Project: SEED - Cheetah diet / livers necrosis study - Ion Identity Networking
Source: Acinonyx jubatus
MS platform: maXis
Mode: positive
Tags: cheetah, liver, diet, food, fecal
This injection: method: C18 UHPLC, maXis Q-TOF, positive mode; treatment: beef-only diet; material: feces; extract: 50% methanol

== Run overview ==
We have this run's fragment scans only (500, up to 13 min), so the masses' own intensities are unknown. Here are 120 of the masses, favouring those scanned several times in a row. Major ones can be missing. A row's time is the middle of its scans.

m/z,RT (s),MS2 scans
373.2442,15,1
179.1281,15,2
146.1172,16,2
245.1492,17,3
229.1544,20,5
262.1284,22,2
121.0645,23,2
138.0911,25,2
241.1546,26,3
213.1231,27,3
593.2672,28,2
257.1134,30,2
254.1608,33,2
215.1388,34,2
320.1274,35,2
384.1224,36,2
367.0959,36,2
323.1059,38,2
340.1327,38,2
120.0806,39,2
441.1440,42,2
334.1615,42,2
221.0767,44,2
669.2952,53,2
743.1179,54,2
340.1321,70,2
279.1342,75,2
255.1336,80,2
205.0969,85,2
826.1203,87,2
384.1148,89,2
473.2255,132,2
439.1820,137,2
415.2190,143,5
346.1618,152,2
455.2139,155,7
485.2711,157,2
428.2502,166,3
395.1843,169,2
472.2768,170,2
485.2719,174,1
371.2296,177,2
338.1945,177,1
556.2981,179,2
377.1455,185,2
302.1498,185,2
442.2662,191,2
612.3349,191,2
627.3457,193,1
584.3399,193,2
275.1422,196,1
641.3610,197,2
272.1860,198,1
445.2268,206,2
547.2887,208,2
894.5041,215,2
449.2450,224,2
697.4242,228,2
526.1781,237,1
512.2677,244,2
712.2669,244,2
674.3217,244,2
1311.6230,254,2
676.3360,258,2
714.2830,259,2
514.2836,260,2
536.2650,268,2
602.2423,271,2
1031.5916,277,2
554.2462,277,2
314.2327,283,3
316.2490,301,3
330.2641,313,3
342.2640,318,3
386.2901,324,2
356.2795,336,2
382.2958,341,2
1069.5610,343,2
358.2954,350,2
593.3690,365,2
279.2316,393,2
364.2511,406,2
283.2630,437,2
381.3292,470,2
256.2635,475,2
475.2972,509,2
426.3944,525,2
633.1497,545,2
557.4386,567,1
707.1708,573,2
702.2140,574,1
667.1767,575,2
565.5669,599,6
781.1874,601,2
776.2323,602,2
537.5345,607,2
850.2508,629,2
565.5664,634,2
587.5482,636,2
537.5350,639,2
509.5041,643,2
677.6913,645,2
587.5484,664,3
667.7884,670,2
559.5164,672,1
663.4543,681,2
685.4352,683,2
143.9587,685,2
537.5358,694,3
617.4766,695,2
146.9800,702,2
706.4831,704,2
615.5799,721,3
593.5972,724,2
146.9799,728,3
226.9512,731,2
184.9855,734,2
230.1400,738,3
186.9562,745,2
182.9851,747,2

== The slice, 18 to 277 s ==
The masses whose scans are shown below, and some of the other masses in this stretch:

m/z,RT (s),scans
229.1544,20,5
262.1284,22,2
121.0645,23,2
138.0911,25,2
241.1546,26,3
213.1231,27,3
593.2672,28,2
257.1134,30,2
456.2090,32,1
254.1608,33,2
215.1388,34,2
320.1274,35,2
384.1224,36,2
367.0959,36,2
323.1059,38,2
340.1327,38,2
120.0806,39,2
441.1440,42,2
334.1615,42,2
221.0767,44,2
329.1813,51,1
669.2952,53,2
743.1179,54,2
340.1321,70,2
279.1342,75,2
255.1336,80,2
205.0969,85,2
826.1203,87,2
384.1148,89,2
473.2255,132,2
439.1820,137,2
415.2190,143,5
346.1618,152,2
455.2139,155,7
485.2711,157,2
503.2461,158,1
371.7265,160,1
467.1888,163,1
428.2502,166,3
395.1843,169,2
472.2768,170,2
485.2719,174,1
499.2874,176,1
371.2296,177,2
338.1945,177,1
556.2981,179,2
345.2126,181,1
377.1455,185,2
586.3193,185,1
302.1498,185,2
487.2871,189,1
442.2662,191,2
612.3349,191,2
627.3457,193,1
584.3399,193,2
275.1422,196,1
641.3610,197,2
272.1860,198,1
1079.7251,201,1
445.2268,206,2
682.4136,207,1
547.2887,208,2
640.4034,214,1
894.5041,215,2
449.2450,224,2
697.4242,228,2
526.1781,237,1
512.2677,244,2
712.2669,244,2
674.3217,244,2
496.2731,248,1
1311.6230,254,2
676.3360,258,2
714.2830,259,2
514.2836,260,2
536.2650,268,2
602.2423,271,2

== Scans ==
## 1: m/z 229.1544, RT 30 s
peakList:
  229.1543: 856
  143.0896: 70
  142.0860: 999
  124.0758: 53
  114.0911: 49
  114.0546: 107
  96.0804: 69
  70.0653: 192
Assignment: [M]+ of C11H21N2O3; best candidate, uncertain: Tmap, CC(C(=O)N1CCCC1C(=O)[O-])[N+](C)(C)C. Estimated probability 0.69.
Ranked candidates: Tmap, CC(C(=O)N1CCCC1C(=O)[O-])[N+](C)(C)C as [M]+ 0.69; C[N+](C)(C)CCC(=O)N1CCCC1C(=O)O as [M]+ (in silico) 0.03; other 0.28
Peaks: 229.1543 = precursor; 142.0860 = C7H12NO2+ loss of C4H9NO; 124.0758 = C7H10NO+; 114.0911 = C6H12NO+; 114.0546 = C5H8NO2+; 96.0804 = C6H10N+; 70.0653 = C4H8N+

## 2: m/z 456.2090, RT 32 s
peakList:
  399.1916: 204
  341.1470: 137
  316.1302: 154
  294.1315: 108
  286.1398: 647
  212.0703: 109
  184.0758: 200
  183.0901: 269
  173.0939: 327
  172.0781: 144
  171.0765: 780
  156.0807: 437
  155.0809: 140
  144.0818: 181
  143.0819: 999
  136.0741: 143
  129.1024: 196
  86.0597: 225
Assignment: By mass alone: 156.0807 C11H10N+, 129.1024 C6H13N2O+, 86.0597 C4H8NO+.

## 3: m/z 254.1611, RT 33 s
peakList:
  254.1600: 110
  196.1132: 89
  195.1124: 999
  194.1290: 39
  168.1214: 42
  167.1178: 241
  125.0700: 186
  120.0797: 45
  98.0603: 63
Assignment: Tentatively Verpacamide A, NC(N)=NCCCC1NC(=O)C2CCCN2C1=O or a related isomer (C11H19N5O2, [M+H]+). Estimated probability 0.67. Likely class: Carboxylic acids and derivatives.
Peaks: 254.1600 = precursor; 195.1124 = C10H15N2O2+ loss of CH5N3; 167.1178 = C9H15N2O+ loss of C2H5N3O; 125.0700 = C6H9N2O+; 120.0797 = C8H10N+; 98.0603 = C5H8NO+

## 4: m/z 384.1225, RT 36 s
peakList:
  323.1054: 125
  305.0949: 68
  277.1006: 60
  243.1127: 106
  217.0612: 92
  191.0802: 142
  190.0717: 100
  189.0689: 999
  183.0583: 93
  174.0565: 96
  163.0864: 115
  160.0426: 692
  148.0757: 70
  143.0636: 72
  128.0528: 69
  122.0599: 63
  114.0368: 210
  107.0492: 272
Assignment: Tentatively amoxicilloic acid, CC1(C)SC(C(NC(=O)C(N)c2ccc(O)cc2)C(=O)O)NC1C(=O)O or a related isomer (C16H21N3O6S, [M+H]+). Estimated probability 0.59.
Peaks: 323.1054 = C15H19N2O4S+ loss of CH3NO2; 305.0949 = C15H17N2O3S+ loss of CH5NO3; 277.1006 = C14H17N2O2S+; 243.1127 = C14H15N2O2+; 217.0612 = C11H9N2O3+; 191.0802 = C10H11N2O2+; 183.0583 = C8H11N2OS+; 163.0864 = C9H11N2O+; 160.0426 = C6H10NO2S+; 148.0757 = C9H10NO+; 143.0636 = C6H11N2S+; 128.0528 = C6H10NS+; 122.0599 = C7H8NO+; 114.0368 = C5H8NS+; 107.0492 = C7H7O+

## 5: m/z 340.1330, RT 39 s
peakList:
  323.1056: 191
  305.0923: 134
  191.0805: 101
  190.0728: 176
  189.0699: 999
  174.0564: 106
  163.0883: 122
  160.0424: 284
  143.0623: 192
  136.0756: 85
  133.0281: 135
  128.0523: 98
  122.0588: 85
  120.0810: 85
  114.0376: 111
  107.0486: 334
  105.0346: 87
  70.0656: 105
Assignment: [M+H]+ of C15H21N3O4S; best candidate, uncertain: CC1(C)SC(CNC(=O)C(N)c2ccc(O)cc2)NC1C(=O)O. Estimated probability 0.61.
Ranked candidates for C15H21N3O4S [M+H]+: CC1(C)SC(CNC(=O)C(N)c2ccc(O)cc2)NC1C(=O)O 0.61; other 0.39
Peaks: 323.1056 = C15H19N2O4S+ loss of NH3; 191.0805 = C10H11N2O2+; 189.0699 = C7H13N2O2S+; 160.0424 = C6H10NO2S+; 136.0756 = C8H10NO+; 133.0281 = C8H5O2+; 128.0523 = C6H10NS+; 120.0810 = C8H10N+; 114.0376 = C5H8NS+; 107.0486 = C7H7O+; 70.0656 = C4H8N+

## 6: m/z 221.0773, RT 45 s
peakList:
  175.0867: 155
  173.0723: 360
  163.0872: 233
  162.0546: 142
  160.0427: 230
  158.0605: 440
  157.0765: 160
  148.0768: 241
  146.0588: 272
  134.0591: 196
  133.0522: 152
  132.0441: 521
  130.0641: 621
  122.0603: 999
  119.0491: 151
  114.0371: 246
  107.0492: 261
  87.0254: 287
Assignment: By mass alone: 130.0641 C9H8N+. Possible markers: 130.0641 (indole methylene).

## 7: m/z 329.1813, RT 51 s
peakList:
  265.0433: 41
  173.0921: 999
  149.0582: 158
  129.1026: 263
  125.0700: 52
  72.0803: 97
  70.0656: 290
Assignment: Ion formula probably C14H25N4O5+. This scan alone may not settle the call. Estimated probability 0.71.
Ranked candidates for C14H24N4O5 [M+H]+: CC(C)C(NC(=O)CN)C(=O)NCC(=O)N1CCCC1C(=O)O (in silico) 0.11; other 0.89
Peaks: 173.0921 = C7H13N2O3+; 149.0582 = C7H7N3O+•; 129.1026 = C6H13N2O+; 125.0700 = C6H9N2O+; 72.0803 = C4H10N+; 70.0656 = C4H8N+

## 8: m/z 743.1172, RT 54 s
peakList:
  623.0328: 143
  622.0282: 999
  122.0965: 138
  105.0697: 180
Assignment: By mass alone: 122.0965 C8H12N+, 105.0697 C8H9+.

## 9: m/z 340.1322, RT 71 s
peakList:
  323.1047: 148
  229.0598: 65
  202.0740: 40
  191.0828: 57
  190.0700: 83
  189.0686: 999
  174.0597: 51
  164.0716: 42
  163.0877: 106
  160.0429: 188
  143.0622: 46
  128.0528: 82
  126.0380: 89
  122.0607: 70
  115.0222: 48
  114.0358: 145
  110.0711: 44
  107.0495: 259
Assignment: [M+H]+ of C15H21N3O4S; best candidate, uncertain: CC1(C)SC(CNC(=O)C(N)c2ccc(O)cc2)NC1C(=O)O. Estimated probability 0.62.
Ranked candidates for C15H21N3O4S [M+H]+: CC1(C)SC(CNC(=O)C(N)c2ccc(O)cc2)NC1C(=O)O 0.62; other 0.38
Peaks: 323.1047 = C15H19N2O4S+ loss of NH3; 229.0598 = C12H9N2O3+; 189.0686 = C7H13N2O2S+; 160.0429 = C6H10NO2S+; 128.0528 = C6H10NS+; 126.0380 = C6H8NS+; 122.0607 = C7H8NO+; 110.0711 = C5H8N3+; 107.0495 = C7H7O+

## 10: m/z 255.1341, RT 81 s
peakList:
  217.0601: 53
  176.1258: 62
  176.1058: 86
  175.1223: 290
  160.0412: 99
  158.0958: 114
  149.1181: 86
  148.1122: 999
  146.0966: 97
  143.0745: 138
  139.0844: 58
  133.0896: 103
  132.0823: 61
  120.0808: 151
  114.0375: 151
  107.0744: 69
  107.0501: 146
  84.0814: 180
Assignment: Ion formula probably C12H19N2O4+. Estimated probability 0.65.
Ranked candidates for C12H18N2O4 [M+H]+: pyrraline, NC(CCCCn1c(C=O)ccc1CO)C(=O)O 0.11; other 0.89
Peaks: 176.1058 = C11H14NO+ loss of CH5NO3; 175.1223 = C11H15N2+ loss of CH4O4; 158.0958 = C11H12N+; 148.1122 = C10H14N+; 146.0966 = C10H12N+; 120.0808 = C8H10N+; 84.0814 = C5H10N+

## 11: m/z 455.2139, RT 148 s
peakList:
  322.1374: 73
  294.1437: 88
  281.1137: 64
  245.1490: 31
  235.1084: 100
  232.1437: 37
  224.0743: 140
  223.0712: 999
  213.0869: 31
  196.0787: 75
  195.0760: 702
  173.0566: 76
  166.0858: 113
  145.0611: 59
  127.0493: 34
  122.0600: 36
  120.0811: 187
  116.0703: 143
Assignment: By mass alone: 120.0811 C8H10N+, 116.0703 C5H10NO2+. Possible markers: 120.0811 (phenylalanine immonium).

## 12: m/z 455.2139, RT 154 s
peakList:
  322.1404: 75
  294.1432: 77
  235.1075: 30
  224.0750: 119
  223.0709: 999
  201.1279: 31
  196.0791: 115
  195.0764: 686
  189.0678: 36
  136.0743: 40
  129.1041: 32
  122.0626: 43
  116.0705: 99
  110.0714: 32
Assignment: Ion formula probably C20H31N4O8+. This spectrum alone may not be enough to confirm it. Estimated probability 0.64.
Peaks: 322.1404 = C15H20N3O5+; 294.1432 = C14H20N3O4+; 223.0709 = C10H11N2O4+; 195.0764 = C9H11N2O3+; 116.0705 = C5H10NO2+

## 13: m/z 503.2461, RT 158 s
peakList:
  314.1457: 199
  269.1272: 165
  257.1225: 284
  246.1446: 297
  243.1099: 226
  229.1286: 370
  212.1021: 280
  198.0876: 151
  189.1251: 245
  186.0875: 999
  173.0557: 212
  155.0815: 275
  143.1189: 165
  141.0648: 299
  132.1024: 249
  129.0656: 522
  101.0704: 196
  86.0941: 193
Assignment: By mass alone: 132.1024 C6H14NO2+, 129.0656 C5H9N2O2+, 101.0704 C4H9N2O+.

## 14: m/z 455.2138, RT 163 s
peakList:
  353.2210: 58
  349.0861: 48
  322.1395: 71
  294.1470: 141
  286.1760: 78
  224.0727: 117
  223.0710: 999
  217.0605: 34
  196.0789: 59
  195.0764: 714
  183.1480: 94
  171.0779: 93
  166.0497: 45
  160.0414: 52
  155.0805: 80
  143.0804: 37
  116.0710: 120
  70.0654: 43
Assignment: Ion formula probably C20H31N4O8+. This spectrum alone may not be enough to confirm it. Estimated probability 0.51.
Peaks: 322.1395 = C15H20N3O5+; 286.1760 = C13H24N3O4+; 223.0710 = C10H11N2O4+; 195.0764 = C9H11N2O3+; 183.1480 = C10H19N2O+; 166.0497 = C8H8NO3+; 155.0805 = C7H11N2O2+; 116.0710 = C5H10NO2+; 70.0654 = C4H8N+

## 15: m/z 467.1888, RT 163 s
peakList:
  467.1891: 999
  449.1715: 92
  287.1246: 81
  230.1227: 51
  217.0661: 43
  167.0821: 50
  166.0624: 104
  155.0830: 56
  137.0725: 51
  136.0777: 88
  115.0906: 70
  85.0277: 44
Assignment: Ion formula probably C21H32NaO10+.

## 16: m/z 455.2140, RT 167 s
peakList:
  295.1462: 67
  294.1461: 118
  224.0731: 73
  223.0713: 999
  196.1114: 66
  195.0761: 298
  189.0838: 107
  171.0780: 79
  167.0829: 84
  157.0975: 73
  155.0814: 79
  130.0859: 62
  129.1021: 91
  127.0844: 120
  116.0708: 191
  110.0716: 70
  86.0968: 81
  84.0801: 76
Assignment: Ion formula probably C20H31N4O8+. This spectrum alone may not be enough to confirm it. Estimated probability 0.62.
Ranked candidates for C20H32N4O9 [M+H-H2O]+: CC(C)C(NC(=O)C1CCCN1C(=O)C(CCC(=O)O)NC(=O)C(N)CCC(=O)O)C(=O)O (in silico) 0.10; other 0.90
Peaks: 223.0713 = C10H11N2O4+; 196.1114 = C14H14N+; 195.0761 = C9H11N2O3+; 157.0975 = C7H13N2O2+; 155.0814 = C7H11N2O2+; 130.0859 = C6H12NO2+; 129.1021 = C6H13N2O+; 116.0708 = C5H10NO2+; 110.0716 = C5H8N3+; 86.0968 = C5H12N+; 84.0801 = C5H10N+

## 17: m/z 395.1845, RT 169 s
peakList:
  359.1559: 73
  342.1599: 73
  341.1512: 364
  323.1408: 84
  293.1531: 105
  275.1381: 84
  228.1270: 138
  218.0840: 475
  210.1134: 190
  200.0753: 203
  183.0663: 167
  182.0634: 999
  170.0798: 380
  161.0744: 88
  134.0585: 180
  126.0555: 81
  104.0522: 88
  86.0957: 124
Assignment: Losses from the precursor: 3 H2O to 341.1512. By mass alone: 126.0555 C6H8NO2+, 86.0957 C5H12N+.

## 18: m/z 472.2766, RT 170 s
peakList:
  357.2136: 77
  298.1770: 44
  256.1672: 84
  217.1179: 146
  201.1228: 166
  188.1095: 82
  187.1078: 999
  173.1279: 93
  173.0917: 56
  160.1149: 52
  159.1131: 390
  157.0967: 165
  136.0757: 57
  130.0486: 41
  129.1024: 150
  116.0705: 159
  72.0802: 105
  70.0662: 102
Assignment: Likely formula C21H37N5O7 ([M+H]+, ion C21H38N5O7+). Estimated probability 0.87.
Ranked candidates for C21H37N5O7 [M+H]+: CC(NC(=O)C(NC(=O)C(NC(=O)C(N)CO)C(C)C)C(C)C)C(=O)N1CCCC1C(=O)O (in silico) 0.07; CC(C)C(NC(=O)CN)C(=O)NC(C(=O)NC(C(=O)N1CCCC1C(=O)O)C(C)O)C(C)C (in silico) 0.04; CC(C)C(N)C(=O)NCC(=O)NC(C(=O)NC(C(=O)N1CCCC1C(=O)O)C(C)O)C(C)C (in silico) 0.03; other 0.86
Peaks: 357.2136 = C16H29N4O5+; 217.1179 = C9H17N2O4+; 201.1228 = C9H17N2O3+; 187.1078 = C8H15N2O3+; 173.1279 = C8H17N2O2+; 173.0917 = C7H13N2O3+; 159.1131 = C7H15N2O2+; 157.0967 = C7H13N2O2+; 136.0757 = C8H10NO+; 129.1024 = C6H13N2O+; 116.0705 = C5H10NO2+; 72.0802 = C4H10N+

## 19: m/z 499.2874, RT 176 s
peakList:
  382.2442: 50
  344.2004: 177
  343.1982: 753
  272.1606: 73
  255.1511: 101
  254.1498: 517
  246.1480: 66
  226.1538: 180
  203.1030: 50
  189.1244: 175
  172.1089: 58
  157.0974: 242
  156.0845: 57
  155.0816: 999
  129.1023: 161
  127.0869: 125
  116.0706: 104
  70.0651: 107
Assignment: Ion formula probably C22H39N6O7+. Estimated probability 0.80.
Ranked candidates for C22H38N6O7 [M+H]+: Hexapeptide-12, CC(N)C(=O)N1CCCC1C(=O)NCC(=O)NC(C(=O)NCC(=O)NC(C(=O)O)C(C)C)C(C)C 0.12; CC(NC(=O)C(NC(=O)CN)C(C)C)C(=O)N1CCCC1C(=O)NCC(=O)NC(C(=O)O)C(C)C 0.06; CC(NC(=O)C1CCCN1C(=O)CNC(=O)C(N)C(C)C)C(=O)NC(C(=O)NCC(=O)O)C(C)C 0.05; CC(NC(=O)C(NC(=O)C1CCCN1C(=O)CN)C(C)C)C(=O)NCC(=O)NC(C(=O)O)C(C)C (in silico) 0.04; other 0.73
Peaks: 382.2442 = C18H32N5O4+; 343.1982 = C15H27N4O5+; 272.1606 = C12H22N3O4+; 254.1498 = C12H20N3O3+; 246.1480 = C15H20NO2+; 226.1538 = C11H20N3O2+; 157.0974 = C7H13N2O2+; 155.0816 = C7H11N2O2+; 129.1023 = C6H13N2O+; 127.0869 = C6H11N2O+; 116.0706 = C5H10NO2+; 70.0651 = C4H8N+

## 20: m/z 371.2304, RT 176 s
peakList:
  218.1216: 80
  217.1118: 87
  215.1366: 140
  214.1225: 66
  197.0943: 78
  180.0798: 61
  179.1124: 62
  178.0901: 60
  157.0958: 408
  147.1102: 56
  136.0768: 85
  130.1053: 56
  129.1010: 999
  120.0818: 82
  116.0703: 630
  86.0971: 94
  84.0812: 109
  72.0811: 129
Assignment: By mass alone: 116.0703 C5H10NO2+, 86.0971 C5H12N+, 84.0812 C5H10N+, 72.0811 C4H10N+.

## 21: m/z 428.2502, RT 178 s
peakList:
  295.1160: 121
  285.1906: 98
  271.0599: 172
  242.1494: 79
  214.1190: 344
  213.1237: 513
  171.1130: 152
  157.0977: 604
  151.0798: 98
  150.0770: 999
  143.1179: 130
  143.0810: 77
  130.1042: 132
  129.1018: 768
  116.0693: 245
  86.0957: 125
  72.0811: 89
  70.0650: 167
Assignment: Tentatively CC(C)C(NC(=O)CN)C(=O)NCC(=O)NC(C(=O)N1CCCC1C(=O)O)C(C)C or a related isomer (C19H33N5O6, [M+H]+). Estimated probability 0.58. Likely class: Polypeptides.
Peaks: 285.1906 = C13H25N4O3+; 242.1494 = C11H20N3O3+; 214.1190 = C9H16N3O3+; 213.1237 = C10H17N2O3+; 171.1130 = C8H15N2O2+; 157.0977 = C7H13N2O2+; 150.0770 = C6H8N5+; 143.1179 = C7H15N2O+; 143.0810 = C6H11N2O2+; 129.1018 = C6H13N2O+; 86.0957 = C5H12N+; 72.0811 = C4H10N+; 70.0650 = C4H8N+

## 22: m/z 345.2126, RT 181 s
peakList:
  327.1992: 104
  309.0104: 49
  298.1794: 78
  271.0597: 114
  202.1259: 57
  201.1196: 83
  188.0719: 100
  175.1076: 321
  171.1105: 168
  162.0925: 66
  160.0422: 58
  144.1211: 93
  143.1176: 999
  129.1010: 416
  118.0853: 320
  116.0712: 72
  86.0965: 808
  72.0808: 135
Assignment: By mass alone: 118.0853 C5H12NO2+, 116.0712 C5H10NO2+, 86.0965 C5H12N+, 72.0808 C4H10N+. Possible markers: 86.0965 (leucine or isoleucine immonium).

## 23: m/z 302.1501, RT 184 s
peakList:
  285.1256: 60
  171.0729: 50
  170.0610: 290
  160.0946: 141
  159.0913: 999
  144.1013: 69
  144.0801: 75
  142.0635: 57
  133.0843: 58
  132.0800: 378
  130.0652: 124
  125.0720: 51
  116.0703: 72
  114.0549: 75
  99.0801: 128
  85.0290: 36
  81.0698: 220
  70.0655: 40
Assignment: [M+H]+ of C16H19N3O3; probably trp-pro, NC(Cc1c[nH]c2ccccc12)C(=O)N1CCCC1C(=O)O or a near isomer. Estimated probability 0.83. Likely class: Carboxylic acids and derivatives.
Peaks: 159.0913 = C10H11N2+; 144.1013 = C7H14NO2+; 144.0801 = C10H10N+; 132.0800 = C9H10N+; 130.0652 = C9H8N+; 116.0703 = C5H10NO2+; 114.0549 = C5H8NO2+; 99.0801 = C6H11O+; 81.0698 = C6H9+

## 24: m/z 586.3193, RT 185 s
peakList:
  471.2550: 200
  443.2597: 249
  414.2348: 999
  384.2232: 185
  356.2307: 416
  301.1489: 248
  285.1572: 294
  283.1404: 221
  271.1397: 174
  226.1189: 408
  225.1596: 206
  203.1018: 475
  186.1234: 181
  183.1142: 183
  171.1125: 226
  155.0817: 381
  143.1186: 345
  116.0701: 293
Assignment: Likely formula C25H43N7O9 ([M+H]+, ion C25H44N7O9+). Estimated probability 0.75.
Peaks: 471.2550 = C20H35N6O7+; 443.2597 = C19H35N6O6+; 414.2348 = C18H32N5O6+; 283.1404 = C12H19N4O4+; 226.1189 = C10H16N3O3+; 225.1596 = C12H21N2O2+; 203.1018 = C8H15N2O4+; 186.1234 = C8H16N3O2+; 171.1125 = C8H15N2O2+; 155.0817 = C7H11N2O2+; 143.1186 = C7H15N2O+; 116.0701 = C5H10NO2+

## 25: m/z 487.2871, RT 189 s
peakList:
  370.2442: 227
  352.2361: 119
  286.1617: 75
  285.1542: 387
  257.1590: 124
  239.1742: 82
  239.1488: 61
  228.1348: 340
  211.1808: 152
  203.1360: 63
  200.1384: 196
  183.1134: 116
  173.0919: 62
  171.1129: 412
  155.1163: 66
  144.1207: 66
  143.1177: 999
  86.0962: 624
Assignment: Likely formula C21H38N6O7 ([M+H]+, ion C21H39N6O7+). Estimated probability 0.86. Likely class: Polypeptides.
Peaks: 370.2442 = C17H32N5O4+; 286.1617 = C9H24N3O7+; 285.1542 = C12H21N4O4+; 257.1590 = C11H21N4O3+; 239.1742 = C13H23N2O2+; 228.1348 = C10H18N3O3+; 211.1808 = C12H23N2O+; 200.1384 = C9H18N3O2+; 183.1134 = C9H15N2O2+; 173.0919 = C7H13N2O3+; 171.1129 = C8H15N2O2+; 143.1177 = C7H15N2O+; 86.0962 = C5H12N+

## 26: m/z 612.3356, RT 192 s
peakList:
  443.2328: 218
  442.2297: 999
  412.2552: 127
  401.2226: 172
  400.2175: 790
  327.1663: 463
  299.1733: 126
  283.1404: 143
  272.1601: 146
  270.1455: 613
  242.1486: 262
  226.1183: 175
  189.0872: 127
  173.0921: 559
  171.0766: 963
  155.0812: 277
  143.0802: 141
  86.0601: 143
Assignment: By mass alone: 86.0601 C4H8NO+.

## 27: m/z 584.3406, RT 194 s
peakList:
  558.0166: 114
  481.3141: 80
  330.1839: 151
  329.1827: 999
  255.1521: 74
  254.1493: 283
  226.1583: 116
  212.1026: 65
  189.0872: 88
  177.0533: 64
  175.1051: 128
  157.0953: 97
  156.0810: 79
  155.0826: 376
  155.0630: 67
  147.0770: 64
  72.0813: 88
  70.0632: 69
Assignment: Likely formula C26H45N7O8 ([M+H]+, ion C26H46N7O8+). Estimated probability 0.85. Likely class: Polypeptides.
Ranked candidates for C26H45N7O8 [M+H]+: CC(C)C(NC(=O)CNC(=O)C1CCCN1C(=O)C(NC(=O)C(NC(=O)CN)C(C)C)C(C)C)C(=O)NCC(=O)O (in silico) 0.15; other 0.85
Peaks: 481.3141 = C23H41N6O5+; 329.1827 = C14H25N4O5+; 254.1493 = C12H20N3O3+; 226.1583 = C16H20N+; 212.1026 = C9H14N3O3+; 156.0810 = C11H10N+; 147.0770 = C5H11N2O3+; 72.0813 = C4H10N+

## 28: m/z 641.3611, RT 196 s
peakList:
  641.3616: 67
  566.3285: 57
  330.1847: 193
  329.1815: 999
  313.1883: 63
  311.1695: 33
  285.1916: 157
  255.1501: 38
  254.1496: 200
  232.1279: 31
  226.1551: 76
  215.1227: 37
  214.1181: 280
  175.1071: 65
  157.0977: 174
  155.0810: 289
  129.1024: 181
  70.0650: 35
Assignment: Tentatively CC(C)C(NC(=O)CN)C(=O)NCC(=O)NC(C(=O)N1CCCC1C(=O)NCC(=O)NC(C(=O)NCC(=O)O)C(C)C)C(C)C or a related isomer (C28H48N8O9, [M+H]+). Estimated probability 0.59. Likely class: Polypeptides.
Peaks: 641.3616 = precursor; 566.3285 = C26H44N7O7+ loss of C2H5NO2; 285.1916 = C13H25N4O3+; 254.1496 = C12H20N3O3+; 226.1551 = C11H20N3O2+; 214.1181 = C9H16N3O3+; 175.1071 = C7H15N2O3+; 157.0977 = C7H13N2O2+; 155.0810 = C7H11N2O2+; 129.1024 = C6H13N2O+

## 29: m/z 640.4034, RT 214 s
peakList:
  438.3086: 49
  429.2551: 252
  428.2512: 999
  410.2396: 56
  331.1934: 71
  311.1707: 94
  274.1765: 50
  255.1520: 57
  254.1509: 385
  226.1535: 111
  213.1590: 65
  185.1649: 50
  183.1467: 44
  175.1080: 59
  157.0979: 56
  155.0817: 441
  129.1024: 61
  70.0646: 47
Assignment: Likely formula C30H53N7O8 ([M+H]+, ion C30H54N7O8+). Estimated probability 0.88. Likely class: Polypeptides.
Peaks: 428.2512 = C19H34N5O6+; 410.2396 = C19H32N5O5+; 213.1590 = C11H21N2O2+; 185.1649 = C10H21N2O+; 175.1080 = C7H15N2O3+; 157.0979 = C7H13N2O2+; 155.0817 = C7H11N2O2+; 129.1024 = C6H13N2O+; 70.0646 = C4H8N+

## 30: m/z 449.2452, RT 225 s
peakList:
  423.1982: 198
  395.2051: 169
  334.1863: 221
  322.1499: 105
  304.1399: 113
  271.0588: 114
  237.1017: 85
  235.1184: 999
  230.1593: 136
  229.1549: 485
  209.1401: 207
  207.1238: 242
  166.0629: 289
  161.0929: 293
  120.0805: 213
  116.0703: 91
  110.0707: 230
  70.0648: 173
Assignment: Probably not a sample metabolite as such: magnesium adduct ion, MgC17H37N4O8+. Estimated probability 0.81.

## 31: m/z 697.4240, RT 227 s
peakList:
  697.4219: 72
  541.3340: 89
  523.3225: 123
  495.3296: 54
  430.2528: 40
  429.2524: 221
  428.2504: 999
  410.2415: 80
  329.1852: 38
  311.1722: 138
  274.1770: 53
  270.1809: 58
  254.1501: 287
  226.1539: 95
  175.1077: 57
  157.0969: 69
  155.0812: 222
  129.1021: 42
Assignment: Ion formula probably C32H57N8O9+. Estimated probability 0.65.
Peaks: 697.4219 = precursor; 523.3225 = C25H43N6O6+; 428.2504 = C19H34N5O6+; 270.1809 = C13H24N3O3+; 254.1501 = C12H20N3O3+; 226.1539 = C11H20N3O2+; 175.1077 = C7H15N2O3+; 157.0969 = C7H13N2O2+; 155.0812 = C7H11N2O2+; 129.1021 = C6H13N2O+

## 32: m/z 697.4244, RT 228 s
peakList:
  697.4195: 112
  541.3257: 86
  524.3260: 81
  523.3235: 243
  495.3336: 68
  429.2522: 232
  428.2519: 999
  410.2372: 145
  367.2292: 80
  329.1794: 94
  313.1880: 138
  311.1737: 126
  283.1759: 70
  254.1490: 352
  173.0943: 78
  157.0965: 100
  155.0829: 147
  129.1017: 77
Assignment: Ion formula probably C32H57N8O9+. Estimated probability 0.65.
Peaks: 697.4195 = precursor; 367.2292 = C13H31N6O6+; 254.1490 = C12H20N3O3+; 157.0965 = C7H13N2O2+; 129.1017 = C6H13N2O+

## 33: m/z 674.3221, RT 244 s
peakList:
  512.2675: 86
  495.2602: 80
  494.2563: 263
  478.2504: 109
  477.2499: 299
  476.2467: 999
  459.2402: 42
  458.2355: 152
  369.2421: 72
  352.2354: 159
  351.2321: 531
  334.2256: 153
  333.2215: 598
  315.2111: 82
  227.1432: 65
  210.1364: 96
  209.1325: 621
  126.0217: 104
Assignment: Ion formula probably C32H52NO12S+. Estimated probability 0.59.
Ranked candidates for C32H51NO12S [M+H]+: CC(CCC(=O)NCCS(=O)(=O)O)C1CCC2C3C(O)CC4=CC(=O)CCC4(C)C3CC(OC3OC(CO)C(O)C(O)C3O)C12C (in silico) 0.08; CC(CCC(=O)NCCS(=O)(=O)O)C1CCC2C3C(OC4OC(CO)C(O)C(O)C4O)CC4=CC(=O)CCC4(C)C3CC(O)C12C (in silico) 0.04; other 0.88
Peaks: 512.2675 = C26H42NO7S+; 494.2563 = C26H40NO6S+; 369.2421 = C24H33O3+; 351.2321 = C24H31O2+; 333.2215 = C24H29O+; 315.2111 = C24H27+; 227.1432 = C16H19O+; 209.1325 = C16H17+; 126.0217 = C2H8NO3S+

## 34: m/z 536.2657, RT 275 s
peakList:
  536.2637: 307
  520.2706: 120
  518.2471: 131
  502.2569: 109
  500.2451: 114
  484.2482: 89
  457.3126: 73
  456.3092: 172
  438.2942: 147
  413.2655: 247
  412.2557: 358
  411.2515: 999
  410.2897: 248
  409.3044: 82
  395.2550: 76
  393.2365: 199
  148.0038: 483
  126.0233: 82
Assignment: Tentatively CC(CCC(=O)NCCS(=O)(=O)O)C1CCC2C3C(O)CC4CC(=O)CCC4(C)C3CC(O)C12C or a related isomer (C26H43NO7S, [M+Na]+). Estimated probability 0.69. Likely class: Steroids and steroid derivatives.
Peaks: 536.2637 = precursor; 456.3092 = C26H43NNaO4+ loss of SO3; 413.2655 = C24H38NaO4+; 395.2550 = C24H36NaO3+; 148.0038 = C2H7NNaO3S+

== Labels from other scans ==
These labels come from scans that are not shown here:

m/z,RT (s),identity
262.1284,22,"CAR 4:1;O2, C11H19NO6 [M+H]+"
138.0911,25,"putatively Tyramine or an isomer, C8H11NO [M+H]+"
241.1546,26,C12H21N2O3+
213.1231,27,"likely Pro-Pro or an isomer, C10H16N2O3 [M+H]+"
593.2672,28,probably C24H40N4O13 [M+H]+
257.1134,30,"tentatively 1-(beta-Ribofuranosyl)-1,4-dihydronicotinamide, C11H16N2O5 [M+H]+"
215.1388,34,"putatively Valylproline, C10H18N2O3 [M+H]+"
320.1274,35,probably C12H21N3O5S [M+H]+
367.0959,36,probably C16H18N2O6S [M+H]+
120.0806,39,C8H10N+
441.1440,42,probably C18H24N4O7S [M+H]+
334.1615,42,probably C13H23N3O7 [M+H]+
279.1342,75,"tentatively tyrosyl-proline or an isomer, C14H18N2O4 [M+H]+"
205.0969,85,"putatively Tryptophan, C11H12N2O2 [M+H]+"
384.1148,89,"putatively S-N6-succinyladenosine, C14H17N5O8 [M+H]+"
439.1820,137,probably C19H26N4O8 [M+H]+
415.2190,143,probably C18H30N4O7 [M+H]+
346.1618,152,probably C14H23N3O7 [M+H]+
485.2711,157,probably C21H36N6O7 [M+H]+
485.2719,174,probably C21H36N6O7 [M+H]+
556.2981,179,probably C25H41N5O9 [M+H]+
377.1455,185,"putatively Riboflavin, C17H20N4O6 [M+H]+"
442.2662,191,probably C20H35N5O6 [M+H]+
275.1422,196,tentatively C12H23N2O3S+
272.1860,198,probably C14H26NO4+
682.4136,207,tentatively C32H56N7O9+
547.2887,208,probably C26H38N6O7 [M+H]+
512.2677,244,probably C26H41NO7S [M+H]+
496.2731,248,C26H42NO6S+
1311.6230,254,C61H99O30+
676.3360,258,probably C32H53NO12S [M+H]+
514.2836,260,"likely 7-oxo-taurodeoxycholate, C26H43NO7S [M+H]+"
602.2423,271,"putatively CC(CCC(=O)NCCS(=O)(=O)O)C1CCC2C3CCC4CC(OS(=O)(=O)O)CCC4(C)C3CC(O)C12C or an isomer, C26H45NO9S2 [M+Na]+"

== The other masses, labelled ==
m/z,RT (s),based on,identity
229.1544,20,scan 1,"tentatively Tmap, C11H21N2O3 [M]+"
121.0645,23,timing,probably [M+H-NH3]+ of the molecule that gives 138.0911 (putatively Tyramine or an isomer)
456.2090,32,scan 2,not assigned
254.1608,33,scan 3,"tentatively Verpacamide A or an isomer, C11H19N5O2 [M+H]+"
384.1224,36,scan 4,"tentatively amoxicilloic acid or an isomer, C16H21N3O6S [M+H]+"
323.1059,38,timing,probably [M+H-NH3]+ of the molecule that gives 340.1327 (tentatively CC1(C)SC(CNC(=O)C(N)c2ccc(O)cc2)NC1C(=O)O)
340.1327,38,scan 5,"tentatively CC1(C)SC(CNC(=O)C(N)c2ccc(O)cc2)NC1C(=O)O, C15H21N3O4S [M+H]+"
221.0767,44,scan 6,not assigned
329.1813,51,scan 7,tentatively C14H25N4O5+
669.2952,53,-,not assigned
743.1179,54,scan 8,not assigned
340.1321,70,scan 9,"tentatively CC1(C)SC(CNC(=O)C(N)c2ccc(O)cc2)NC1C(=O)O, C15H21N3O4S [M+H]+"
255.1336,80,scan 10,tentatively C12H19N2O4+
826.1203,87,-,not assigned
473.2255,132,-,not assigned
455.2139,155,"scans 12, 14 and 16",tentatively C20H31N4O8+
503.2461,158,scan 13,not assigned
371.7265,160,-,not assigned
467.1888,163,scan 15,tentatively C21H32NaO10+
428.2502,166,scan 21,"tentatively CC(C)C(NC(=O)CN)C(=O)NCC(=O)NC(C(=O)N1CCCC1C(=O)O)C(C)C or an isomer, C19H33N5O6 [M+H]+"
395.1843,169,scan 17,not assigned
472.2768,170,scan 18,probably C21H37N5O7 [M+H]+
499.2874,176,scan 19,tentatively C22H39N6O7+
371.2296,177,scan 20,not assigned
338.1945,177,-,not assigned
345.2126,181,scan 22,not assigned
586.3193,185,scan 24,probably C25H43N7O9 [M+H]+
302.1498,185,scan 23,"likely trp-pro or an isomer, C16H19N3O3 [M+H]+"
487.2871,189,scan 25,probably C21H38N6O7 [M+H]+
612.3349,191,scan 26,not assigned
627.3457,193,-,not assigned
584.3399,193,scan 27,probably C26H45N7O8 [M+H]+
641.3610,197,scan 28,"tentatively CC(C)C(NC(=O)CN)C(=O)NCC(=O)NC(C(=O)N1CCCC1C(=O)NCC(=O)NC(C(=O)NCC(=O)O)C(C)C)C(C)C or an isomer, C28H48N8O9 [M+H]+"
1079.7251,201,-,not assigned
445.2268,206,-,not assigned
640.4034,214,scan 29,probably C30H53N7O8 [M+H]+
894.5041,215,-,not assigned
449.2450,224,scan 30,probably a magnesium adduct ion
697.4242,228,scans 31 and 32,tentatively C32H57N8O9+
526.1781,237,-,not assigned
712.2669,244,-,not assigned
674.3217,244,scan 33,tentatively C32H52NO12S+
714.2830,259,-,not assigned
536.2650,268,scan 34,"tentatively CC(CCC(=O)NCCS(=O)(=O)O)C1CCC2C3C(O)CC4CC(=O)CCC4(C)C3CC(O)C12C or an isomer, C26H43NO7S [M+Na]+"

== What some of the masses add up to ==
- At 25 s, 2 masses probably come from one molecule, putatively Tyramine or an isomer (C8H11NO): 138.0911 [M+H]+ and 121.0645 [M+H-NH3]+.
- At 38 s, 2 masses probably come from one molecule, tentatively CC1(C)SC(CNC(=O)C(N)c2ccc(O)cc2)NC1C(=O)O (C15H21N3O4S): 340.1327 [M+H]+ and 323.1059 [M+H-NH3]+.